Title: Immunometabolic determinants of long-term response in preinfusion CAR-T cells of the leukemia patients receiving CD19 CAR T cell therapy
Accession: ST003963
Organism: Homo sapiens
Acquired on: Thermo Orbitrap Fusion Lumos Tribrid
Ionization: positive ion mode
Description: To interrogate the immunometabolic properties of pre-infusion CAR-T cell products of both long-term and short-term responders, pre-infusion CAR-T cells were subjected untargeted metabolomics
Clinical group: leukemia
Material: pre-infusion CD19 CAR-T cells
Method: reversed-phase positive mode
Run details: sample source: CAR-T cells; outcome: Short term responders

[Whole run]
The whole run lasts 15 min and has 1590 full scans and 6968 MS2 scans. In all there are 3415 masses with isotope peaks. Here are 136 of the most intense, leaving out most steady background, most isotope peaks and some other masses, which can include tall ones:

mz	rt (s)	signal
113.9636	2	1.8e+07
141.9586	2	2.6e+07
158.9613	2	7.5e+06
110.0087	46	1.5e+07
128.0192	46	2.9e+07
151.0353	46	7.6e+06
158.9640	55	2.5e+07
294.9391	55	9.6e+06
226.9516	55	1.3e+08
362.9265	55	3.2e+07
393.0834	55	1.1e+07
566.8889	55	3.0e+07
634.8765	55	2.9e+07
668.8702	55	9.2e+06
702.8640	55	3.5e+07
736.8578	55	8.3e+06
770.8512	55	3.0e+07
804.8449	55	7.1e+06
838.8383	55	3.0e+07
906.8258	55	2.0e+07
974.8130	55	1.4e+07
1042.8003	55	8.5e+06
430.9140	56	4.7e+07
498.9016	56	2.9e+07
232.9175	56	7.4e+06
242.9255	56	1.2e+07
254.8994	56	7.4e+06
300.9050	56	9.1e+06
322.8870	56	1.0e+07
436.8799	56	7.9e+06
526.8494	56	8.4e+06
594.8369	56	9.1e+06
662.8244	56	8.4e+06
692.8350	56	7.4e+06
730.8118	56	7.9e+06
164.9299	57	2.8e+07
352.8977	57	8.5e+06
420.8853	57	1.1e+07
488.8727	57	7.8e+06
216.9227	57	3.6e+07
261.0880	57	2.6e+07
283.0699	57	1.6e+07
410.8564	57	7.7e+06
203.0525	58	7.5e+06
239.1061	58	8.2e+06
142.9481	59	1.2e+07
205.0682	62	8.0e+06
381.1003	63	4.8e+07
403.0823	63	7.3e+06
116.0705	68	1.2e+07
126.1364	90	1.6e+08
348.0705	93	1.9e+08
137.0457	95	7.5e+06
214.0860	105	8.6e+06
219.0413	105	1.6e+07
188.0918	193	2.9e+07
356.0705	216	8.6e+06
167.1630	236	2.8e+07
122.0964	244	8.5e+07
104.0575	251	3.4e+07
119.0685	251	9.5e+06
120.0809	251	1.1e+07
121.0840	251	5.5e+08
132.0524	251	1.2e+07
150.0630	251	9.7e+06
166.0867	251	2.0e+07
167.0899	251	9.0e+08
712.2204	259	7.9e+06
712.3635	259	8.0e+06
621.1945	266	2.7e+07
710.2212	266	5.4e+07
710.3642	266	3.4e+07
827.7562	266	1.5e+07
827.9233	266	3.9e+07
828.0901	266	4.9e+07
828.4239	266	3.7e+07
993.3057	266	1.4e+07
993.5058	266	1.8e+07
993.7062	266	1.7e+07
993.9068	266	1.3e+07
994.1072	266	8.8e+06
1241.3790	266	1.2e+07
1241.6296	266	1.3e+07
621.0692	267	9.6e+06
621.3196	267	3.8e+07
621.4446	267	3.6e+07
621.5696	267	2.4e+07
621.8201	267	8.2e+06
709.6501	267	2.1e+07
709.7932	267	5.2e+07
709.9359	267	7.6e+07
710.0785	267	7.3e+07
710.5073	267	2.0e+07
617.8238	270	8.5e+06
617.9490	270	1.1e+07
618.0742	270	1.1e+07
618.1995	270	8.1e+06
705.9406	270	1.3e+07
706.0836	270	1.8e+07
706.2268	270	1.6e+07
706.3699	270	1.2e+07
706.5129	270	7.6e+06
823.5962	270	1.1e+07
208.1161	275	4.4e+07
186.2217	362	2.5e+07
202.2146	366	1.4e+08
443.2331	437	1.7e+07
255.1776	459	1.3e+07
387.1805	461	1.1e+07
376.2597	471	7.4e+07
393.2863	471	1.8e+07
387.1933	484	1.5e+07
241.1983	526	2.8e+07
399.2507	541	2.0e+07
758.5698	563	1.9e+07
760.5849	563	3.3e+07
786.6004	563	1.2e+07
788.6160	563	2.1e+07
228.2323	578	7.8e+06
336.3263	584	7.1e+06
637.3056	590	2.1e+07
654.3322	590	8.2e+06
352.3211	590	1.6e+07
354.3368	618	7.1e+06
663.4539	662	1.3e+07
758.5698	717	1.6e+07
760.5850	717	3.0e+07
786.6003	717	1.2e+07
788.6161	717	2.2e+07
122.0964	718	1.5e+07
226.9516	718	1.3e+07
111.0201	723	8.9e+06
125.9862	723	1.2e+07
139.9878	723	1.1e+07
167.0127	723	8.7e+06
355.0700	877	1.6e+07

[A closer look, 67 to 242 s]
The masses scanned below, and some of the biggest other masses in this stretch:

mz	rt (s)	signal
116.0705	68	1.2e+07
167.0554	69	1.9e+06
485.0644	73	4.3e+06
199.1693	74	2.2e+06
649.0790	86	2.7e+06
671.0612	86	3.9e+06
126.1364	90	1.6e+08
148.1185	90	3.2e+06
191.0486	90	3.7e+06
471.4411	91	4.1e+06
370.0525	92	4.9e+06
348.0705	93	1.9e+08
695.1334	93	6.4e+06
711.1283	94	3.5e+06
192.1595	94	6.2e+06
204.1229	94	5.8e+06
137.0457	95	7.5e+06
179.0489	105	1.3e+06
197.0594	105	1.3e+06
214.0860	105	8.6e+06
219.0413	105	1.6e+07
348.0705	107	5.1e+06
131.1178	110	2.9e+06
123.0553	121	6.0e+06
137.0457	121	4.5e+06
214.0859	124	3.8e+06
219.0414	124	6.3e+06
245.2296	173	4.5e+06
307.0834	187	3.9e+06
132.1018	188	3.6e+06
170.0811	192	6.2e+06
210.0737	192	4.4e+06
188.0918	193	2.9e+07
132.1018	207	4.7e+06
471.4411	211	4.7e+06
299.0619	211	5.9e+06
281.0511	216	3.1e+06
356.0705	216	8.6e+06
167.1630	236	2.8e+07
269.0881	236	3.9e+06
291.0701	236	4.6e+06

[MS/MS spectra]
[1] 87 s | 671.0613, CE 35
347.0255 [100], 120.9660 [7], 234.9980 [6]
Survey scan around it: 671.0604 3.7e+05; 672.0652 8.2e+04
Composition C18H26N4NaO18P2+; not identified further. Confidence 0.97. Likely class: Pyrimidine nucleotides.

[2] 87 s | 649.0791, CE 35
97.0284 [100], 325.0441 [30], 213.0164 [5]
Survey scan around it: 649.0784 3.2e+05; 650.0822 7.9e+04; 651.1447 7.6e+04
Composition C18H27N4O18P2+; not identified further. Confidence 1.00. Likely class: Pyrimidine nucleotides.
Annotated peaks: 97.0284: C5H5O2+

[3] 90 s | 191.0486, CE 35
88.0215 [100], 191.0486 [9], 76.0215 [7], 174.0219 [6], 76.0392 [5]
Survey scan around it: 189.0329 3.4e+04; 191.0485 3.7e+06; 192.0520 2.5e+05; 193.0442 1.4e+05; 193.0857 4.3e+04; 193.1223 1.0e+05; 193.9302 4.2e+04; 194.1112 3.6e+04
Ion C6H11N2O3S+, likely [M+H]+ of C6H10N2O3S; structure open. Confidence 1.00. Likely class: Carboxylic acids and derivatives.
Annotated peaks: 191.0486: C6H11N2O3S+ precursor; 174.0219: C6H8NO3S+ loss of NH3; 88.0215: C3H6NS+; 76.0392: C2H6NO2+; 76.0215: C2H6NS+
Chance of each structure for C6H10N2O3S [M+H]+: 2-[[(4R)-1,3-thiazolidine-4-carbonyl]amino]acetic acid, O=C(O)CNC(=O)C1CSCN1 (in silico): 0.19; none of these: 0.81

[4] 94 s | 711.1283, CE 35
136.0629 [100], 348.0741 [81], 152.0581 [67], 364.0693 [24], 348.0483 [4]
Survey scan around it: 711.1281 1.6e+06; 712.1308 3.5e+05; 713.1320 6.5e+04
Ranked ion formulas (unconfirmed): C25H32N2O20P+, score 0.16.

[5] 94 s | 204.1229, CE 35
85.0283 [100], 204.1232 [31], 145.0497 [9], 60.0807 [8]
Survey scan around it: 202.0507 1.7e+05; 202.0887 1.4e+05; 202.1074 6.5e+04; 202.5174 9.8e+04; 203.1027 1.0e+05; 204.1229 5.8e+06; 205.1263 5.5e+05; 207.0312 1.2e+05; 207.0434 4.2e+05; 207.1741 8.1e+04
Composition C9H18NO4+; not identified further. Confidence 1.00. Likely class: Carboxylic acids and derivatives.
Annotated peaks: 204.1232: C9H18NO4+ precursor; 145.0497: C6H9O4+ loss of C3H9N; 85.0283: C4H5O2+; 60.0807: C3H10N+

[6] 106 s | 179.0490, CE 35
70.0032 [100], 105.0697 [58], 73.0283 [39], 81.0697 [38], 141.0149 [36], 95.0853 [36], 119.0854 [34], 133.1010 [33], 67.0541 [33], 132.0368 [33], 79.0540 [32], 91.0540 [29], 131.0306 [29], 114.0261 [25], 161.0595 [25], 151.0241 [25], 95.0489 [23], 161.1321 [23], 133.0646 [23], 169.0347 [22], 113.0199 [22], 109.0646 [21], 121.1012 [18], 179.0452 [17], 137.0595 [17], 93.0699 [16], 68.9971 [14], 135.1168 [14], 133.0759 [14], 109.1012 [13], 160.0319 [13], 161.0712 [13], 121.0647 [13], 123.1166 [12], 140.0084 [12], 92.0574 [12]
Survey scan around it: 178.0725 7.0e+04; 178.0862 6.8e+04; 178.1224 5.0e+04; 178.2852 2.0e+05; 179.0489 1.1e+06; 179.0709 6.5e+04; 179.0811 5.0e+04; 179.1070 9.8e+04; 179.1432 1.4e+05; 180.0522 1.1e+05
Low-mass fragments fit 105.0697 C8H9+, 73.0283 C3H5O2+.

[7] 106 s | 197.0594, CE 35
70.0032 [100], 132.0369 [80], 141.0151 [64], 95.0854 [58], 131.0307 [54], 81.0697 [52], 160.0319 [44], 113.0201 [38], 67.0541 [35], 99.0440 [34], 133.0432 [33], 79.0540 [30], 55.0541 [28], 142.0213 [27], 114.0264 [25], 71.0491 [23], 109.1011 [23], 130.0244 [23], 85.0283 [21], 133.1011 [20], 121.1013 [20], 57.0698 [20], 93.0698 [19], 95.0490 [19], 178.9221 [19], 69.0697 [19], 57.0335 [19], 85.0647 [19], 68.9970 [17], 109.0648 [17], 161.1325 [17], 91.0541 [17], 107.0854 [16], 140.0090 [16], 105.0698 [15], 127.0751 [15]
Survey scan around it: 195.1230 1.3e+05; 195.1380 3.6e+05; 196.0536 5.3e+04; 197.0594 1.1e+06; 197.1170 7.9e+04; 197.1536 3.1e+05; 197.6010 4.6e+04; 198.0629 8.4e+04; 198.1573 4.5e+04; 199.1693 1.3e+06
Low-mass fragments fit 91.0541 C7H7+, 85.0647 C5H9O+, 71.0491 C4H7O+, 57.0698 C4H9+, 57.0335 C3H5O+, 55.0541 C4H7+.

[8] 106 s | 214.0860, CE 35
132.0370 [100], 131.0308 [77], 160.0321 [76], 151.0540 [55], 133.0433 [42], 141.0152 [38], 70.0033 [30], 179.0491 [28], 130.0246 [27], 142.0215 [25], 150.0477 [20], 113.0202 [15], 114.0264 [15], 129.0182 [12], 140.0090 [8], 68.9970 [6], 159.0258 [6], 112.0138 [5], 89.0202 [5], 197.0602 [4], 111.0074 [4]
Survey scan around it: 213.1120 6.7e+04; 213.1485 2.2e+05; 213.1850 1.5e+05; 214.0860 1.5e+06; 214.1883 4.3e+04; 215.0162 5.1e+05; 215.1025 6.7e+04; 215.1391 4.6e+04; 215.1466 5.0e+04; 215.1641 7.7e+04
Precursor loses H2O + NH3 to 179.0491.

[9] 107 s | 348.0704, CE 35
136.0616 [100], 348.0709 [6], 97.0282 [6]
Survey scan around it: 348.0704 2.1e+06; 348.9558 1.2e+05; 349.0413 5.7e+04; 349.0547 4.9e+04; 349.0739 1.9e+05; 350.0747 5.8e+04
Tentatively adenosine 5'-monophosphate, Nc1ncnc2c1ncn2C1OC(COP(=O)(O)O)C(O)C1O or a related isomer (C10H14N5O7P, [M+H]+). A better scan would help confirm this. Confidence 0.54.
Annotated peaks: 348.0709: C10H15N5O7P+ precursor; 136.0616: C5H6N5+; 97.0282: C5H5O2+
Chance of each structure: adenosine 5'-monophosphate, Nc1ncnc2c1ncn2C1OC(COP(=O)(O)O)C(O)C1O as [M+H]+: 0.35; 2'-Adenylic acid, Nc1ncnc2c1ncn2C1OC(CO)C(O)C1OP(=O)(O)O as [M+H]+: 0.07; 3'-AMP, Nc1ncnc2c1ncn2C1OC(CO)C(OP(=O)(O)O)C1O as [M+H]+: 0.04; Nc1ncnc2c1ncn2C1OC(CO)C(O[P+](O)(O)O)C1O as [M]+: 0.03; Alpha-adenosine monophosphate, Nc1ncnc2ncn(C3OC(COP(=O)(O)O)C(O)C3O)c12 as [M+H]+: 0.03; none of these: 0.48

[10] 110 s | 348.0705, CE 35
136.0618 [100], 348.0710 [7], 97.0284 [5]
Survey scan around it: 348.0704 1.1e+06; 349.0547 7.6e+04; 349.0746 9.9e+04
Tentatively adenosine 5'-monophosphate, Nc1ncnc2c1ncn2C1OC(COP(=O)(O)O)C(O)C1O or a related isomer (C10H14N5O7P, [M+H]+). A better scan would help confirm this. Confidence 0.57.
Annotated peaks: 348.0710: C10H15N5O7P+ precursor; 136.0618: C5H6N5+; 97.0284: C5H5O2+
Chance of each structure: adenosine 5'-monophosphate, Nc1ncnc2c1ncn2C1OC(COP(=O)(O)O)C(O)C1O as [M+H]+: 0.37; 2'-Adenylic acid, Nc1ncnc2c1ncn2C1OC(CO)C(O)C1OP(=O)(O)O as [M+H]+: 0.07; 3'-AMP, Nc1ncnc2c1ncn2C1OC(CO)C(OP(=O)(O)O)C1O as [M+H]+: 0.04; Alpha-adenosine monophosphate, Nc1ncnc2ncn(C3OC(COP(=O)(O)O)C(O)C3O)c12 as [M+H]+: 0.04; Nc1ncnc2c1ncn2C1OC(CO)C(O[P+](O)(O)O)C1O as [M]+: 0.03; none of these: 0.45

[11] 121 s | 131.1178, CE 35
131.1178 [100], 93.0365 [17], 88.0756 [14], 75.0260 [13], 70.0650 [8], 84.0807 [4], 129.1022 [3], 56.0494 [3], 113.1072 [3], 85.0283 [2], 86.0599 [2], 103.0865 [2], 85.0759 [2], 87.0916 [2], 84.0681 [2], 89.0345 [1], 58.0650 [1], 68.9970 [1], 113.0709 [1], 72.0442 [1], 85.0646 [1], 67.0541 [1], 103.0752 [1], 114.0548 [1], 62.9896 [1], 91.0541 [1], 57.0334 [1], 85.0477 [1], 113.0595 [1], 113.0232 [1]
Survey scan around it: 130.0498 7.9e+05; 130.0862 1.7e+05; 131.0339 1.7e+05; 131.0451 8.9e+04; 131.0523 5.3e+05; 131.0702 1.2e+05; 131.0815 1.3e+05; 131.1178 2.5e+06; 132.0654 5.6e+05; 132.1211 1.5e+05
Composition C6H15N2O+; not identified further. Confidence 1.00. Likely class: Diazinanes. Possibly formed in the source.
Annotated peaks: 131.1178: C6H15N2O+ precursor; 113.1072: C6H13N2+ loss of H2O; 103.0865: C4H11N2O+ loss of C2H4; 88.0756: C4H10NO+ loss of C2H5N; 87.0916: C4H11N2+ loss of C2H4O; 86.0599: C4H8NO+ loss of C2H7N; 85.0759: C4H9N2+ loss of C2H6O; 85.0646: C5H9O+ loss of CH6N2; 84.0807: C5H10N+ loss of CH5NO; 72.0442: C3H6NO+ loss of C3H9N; 70.0650: C4H8N+ loss of C2H7NO; 67.0541: C5H7+; 58.0650: C3H8N+ loss of C3H7NO; 57.0334: C3H5O+ loss of C3H10N2; 56.0494: C3H6N+ loss of C3H9NO

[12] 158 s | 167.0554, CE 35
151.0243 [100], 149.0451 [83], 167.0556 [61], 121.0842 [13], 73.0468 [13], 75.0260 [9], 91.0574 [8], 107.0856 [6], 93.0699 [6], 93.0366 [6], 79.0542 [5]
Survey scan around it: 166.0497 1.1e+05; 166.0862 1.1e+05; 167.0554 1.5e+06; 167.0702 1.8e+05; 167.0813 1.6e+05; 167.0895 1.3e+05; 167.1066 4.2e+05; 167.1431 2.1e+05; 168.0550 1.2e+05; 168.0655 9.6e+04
Ion formula probably C5H11O6+. The call may need more than this one scan. Confidence 0.79.
Annotated peaks: 167.0556: C5H11O6+ precursor; 151.0243: C4H7O6+ loss of CH4; 149.0451: C5H9O5+ loss of H2O
Chance of each structure for C5H10O6 [M+H]+: Xylonic acid, O=C(O)C(O)C(O)C(O)CO: 0.31; Xylan,Birch, OC1OC(O)C(O)C(O)C1O: 0.03; none of these: 0.66

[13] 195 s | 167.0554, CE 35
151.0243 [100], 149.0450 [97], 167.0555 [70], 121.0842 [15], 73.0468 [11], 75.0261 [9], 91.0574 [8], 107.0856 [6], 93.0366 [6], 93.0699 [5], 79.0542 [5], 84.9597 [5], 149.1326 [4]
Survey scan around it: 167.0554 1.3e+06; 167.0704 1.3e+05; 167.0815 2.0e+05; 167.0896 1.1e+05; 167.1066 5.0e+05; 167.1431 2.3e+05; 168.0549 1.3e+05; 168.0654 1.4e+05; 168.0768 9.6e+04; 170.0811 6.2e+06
Ion formula probably C5H11O6+. The call may need more than this one scan. Confidence 0.69.
Annotated peaks: 167.0555: C5H11O6+ precursor; 151.0243: C4H7O6+ loss of CH4; 149.0450: C5H9O5+ loss of H2O
Chance of each structure for C5H10O6 [M+H]+: Xylonic acid, O=C(O)C(O)C(O)C(O)CO: 0.21; Xylan,Birch, OC1OC(O)C(O)C(O)C1O: 0.04; none of these: 0.75

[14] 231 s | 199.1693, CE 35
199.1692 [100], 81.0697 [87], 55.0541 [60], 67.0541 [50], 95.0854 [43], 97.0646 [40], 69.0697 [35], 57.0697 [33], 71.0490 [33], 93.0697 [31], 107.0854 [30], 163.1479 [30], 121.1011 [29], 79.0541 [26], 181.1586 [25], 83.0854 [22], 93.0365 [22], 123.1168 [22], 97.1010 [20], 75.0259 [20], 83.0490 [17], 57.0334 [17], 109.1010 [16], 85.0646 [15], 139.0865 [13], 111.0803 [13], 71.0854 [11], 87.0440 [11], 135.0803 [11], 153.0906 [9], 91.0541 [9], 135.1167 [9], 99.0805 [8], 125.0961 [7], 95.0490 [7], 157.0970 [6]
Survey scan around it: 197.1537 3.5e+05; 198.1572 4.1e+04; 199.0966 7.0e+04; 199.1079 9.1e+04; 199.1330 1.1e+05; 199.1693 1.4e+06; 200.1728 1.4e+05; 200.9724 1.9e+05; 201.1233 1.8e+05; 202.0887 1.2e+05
Composition C12H23O2+; not identified further. Confidence 1.00.
Annotated peaks: 199.1692: C12H23O2+ precursor; 181.1586: C12H21O+ loss of H2O; 163.1479: C12H19+ loss of 2 H2O; 135.1167: C10H15+; 125.0961: C8H13O+ loss of C4H10O; 123.1168: C9H15+ loss of C3H8O2; 121.1011: C9H13+; 111.0803: C7H11O+ loss of C5H12O; 109.1010: C8H13+ loss of C4H10O2; 107.0854: C8H11+; 99.0805: C6H11O+; 97.1010: C7H13+; 97.0646: C6H9O+; 95.0854: C7H11+; 95.0490: C6H7O+; 93.0697: C7H9+; 91.0541: C7H7+; 87.0440: C4H7O2+; 85.0646: C5H9O+; 83.0854: C6H11+; 83.0490: C5H7O+; 81.0697: C6H9+; 79.0541: C6H7+; 71.0854: C5H11+; 71.0490: C4H7O+; 69.0697: C5H9+; 67.0541: C5H7+; 57.0697: C4H9+; 57.0334: C3H5O+; 55.0541: C4H7+

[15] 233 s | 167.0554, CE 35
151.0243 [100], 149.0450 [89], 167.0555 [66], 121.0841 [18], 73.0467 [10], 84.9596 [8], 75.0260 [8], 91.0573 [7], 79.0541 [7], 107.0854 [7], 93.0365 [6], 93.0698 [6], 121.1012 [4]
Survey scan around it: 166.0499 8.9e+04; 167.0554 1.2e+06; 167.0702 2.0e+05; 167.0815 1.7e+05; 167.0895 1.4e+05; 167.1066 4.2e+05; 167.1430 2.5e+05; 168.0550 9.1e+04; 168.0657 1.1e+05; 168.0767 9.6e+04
Composition C5H11O6+; not identified further. Possibly formed in the source. Confidence 0.93.
Annotated peaks: 167.0555: C5H11O6+ precursor; 151.0243: C4H7O6+ loss of CH4; 149.0450: C5H9O5+ loss of H2O

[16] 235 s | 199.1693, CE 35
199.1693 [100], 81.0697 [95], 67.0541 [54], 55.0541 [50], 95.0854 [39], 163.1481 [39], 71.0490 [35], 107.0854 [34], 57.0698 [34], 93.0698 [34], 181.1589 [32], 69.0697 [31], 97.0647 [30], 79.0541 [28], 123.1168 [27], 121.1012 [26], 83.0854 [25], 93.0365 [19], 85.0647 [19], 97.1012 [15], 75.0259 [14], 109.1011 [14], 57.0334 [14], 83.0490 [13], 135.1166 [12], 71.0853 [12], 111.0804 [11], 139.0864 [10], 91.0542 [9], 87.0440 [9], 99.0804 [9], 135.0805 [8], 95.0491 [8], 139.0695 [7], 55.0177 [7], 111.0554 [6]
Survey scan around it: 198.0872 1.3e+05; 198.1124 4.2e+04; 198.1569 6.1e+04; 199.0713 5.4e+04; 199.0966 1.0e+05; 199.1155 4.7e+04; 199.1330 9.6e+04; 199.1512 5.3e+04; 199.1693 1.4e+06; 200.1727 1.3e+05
Composition C12H23O2+; not identified further. Confidence 1.00.
Annotated peaks: 199.1693: C12H23O2+ precursor; 181.1589: C12H21O+ loss of H2O; 163.1481: C12H19+ loss of 2 H2O; 135.1166: C10H15+; 123.1168: C9H15+ loss of C3H8O2; 121.1012: C9H13+; 111.0804: C7H11O+ loss of C5H12O; 109.1011: C8H13+ loss of C4H10O2; 107.0854: C8H11+; 99.0804: C6H11O+; 97.1012: C7H13+; 97.0647: C6H9O+; 95.0854: C7H11+; 95.0491: C6H7O+; 93.0698: C7H9+; 91.0542: C7H7+; 87.0440: C4H7O2+; 85.0647: C5H9O+; 83.0854: C6H11+; 83.0490: C5H7O+; 81.0697: C6H9+; 79.0541: C6H7+; 71.0853: C5H11+; 71.0490: C4H7O+; 69.0697: C5H9+; 67.0541: C5H7+; 57.0698: C4H9+; 57.0334: C3H5O+; 55.0541: C4H7+; 55.0177: C3H3O+

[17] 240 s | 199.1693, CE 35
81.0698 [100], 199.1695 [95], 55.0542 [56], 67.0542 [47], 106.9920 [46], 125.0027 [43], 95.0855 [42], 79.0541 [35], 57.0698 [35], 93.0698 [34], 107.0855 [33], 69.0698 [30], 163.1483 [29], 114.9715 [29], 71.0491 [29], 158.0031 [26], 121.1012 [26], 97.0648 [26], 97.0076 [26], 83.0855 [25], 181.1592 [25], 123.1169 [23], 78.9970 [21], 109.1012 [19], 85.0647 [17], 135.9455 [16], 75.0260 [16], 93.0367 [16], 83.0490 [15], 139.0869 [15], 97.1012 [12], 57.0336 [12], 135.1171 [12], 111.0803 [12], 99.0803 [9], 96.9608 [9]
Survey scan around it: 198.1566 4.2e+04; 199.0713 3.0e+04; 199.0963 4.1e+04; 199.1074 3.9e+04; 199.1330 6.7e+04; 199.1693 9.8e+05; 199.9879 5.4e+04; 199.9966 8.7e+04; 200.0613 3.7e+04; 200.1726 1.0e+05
Composition C12H23O2+; not identified further. Confidence 1.00.
Annotated peaks: 199.1695: C12H23O2+ precursor; 181.1592: C12H21O+ loss of H2O; 163.1483: C12H19+ loss of 2 H2O; 135.1171: C10H15+; 123.1169: C9H15+ loss of C3H8O2; 121.1012: C9H13+; 111.0803: C7H11O+ loss of C5H12O; 109.1012: C8H13+ loss of C4H10O2; 107.0855: C8H11+; 99.0803: C6H11O+; 97.1012: C7H13+; 97.0648: C6H9O+; 95.0855: C7H11+; 93.0698: C7H9+; 85.0647: C5H9O+; 83.0855: C6H11+; 83.0490: C5H7O+; 81.0698: C6H9+; 79.0541: C6H7+; 71.0491: C4H7O+; 69.0698: C5H9+; 67.0542: C5H7+; 57.0698: C4H9+; 57.0336: C3H5O+; 55.0542: C4H7+

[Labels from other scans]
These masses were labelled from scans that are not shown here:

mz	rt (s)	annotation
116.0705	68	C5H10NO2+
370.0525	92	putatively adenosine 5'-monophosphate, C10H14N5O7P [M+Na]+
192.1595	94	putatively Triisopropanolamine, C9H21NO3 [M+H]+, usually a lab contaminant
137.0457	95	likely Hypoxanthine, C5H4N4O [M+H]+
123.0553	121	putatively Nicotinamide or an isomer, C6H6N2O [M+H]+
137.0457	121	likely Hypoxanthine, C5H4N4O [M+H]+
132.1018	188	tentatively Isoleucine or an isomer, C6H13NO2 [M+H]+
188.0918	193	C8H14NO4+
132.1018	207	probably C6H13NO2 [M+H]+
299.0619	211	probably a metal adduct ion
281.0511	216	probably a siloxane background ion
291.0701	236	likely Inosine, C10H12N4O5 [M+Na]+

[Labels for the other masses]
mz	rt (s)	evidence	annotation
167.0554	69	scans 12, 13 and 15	tentatively C5H11O6+
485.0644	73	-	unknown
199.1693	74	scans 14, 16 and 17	C12H23O2+
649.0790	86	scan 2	C18H27N4O18P2+
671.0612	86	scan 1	C18H26N4NaO18P2+
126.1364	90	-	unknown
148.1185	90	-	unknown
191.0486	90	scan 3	probably C6H10N2O3S [M+H]+
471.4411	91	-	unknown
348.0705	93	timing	probably [M+H]+ of the molecule that gives 370.0525 (putatively adenosine 5'-monophosphate)
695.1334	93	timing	probably [2M+H]+ of the molecule that gives 370.0525 (putatively adenosine 5'-monophosphate)
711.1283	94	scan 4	unknown
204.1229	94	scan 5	C9H18NO4+
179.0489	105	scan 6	unknown
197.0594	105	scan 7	unknown
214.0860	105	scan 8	unknown
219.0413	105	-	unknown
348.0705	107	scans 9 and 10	tentatively adenosine 5'-monophosphate or an isomer, C10H14N5O7P [M+H]+
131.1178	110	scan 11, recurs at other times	C6H15N2O+ (perhaps background, or a peak's tail)
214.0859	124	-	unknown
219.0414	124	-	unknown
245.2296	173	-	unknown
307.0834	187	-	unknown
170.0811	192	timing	probably [M+H-H2O]+ of the molecule that gives 188.0918 (C8H13NO4)
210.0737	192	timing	probably [M+Na]+ of the molecule that gives 188.0918 (C8H13NO4)
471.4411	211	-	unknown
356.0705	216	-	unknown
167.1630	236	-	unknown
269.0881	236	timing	probably [M+H]+ of the molecule that gives 291.0701 (likely Inosine)

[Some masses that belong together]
- At 92 s, 3 masses probably come from one molecule, putatively adenosine 5'-monophosphate (C10H14N5O7P): 370.0525 [M+Na]+, 348.0705 [M+H]+ and 695.1334 [2M+H]+.
- At 193 s, 3 masses probably come from one molecule, C8H13NO4: 188.0918 [M+H]+, 210.0737 [M+Na]+ and 170.0811 [M+H-H2O]+.
- At 236 s, 2 masses probably come from one molecule, likely Inosine (C10H12N4O5): 291.0701 [M+Na]+ and 269.0881 [M+H]+.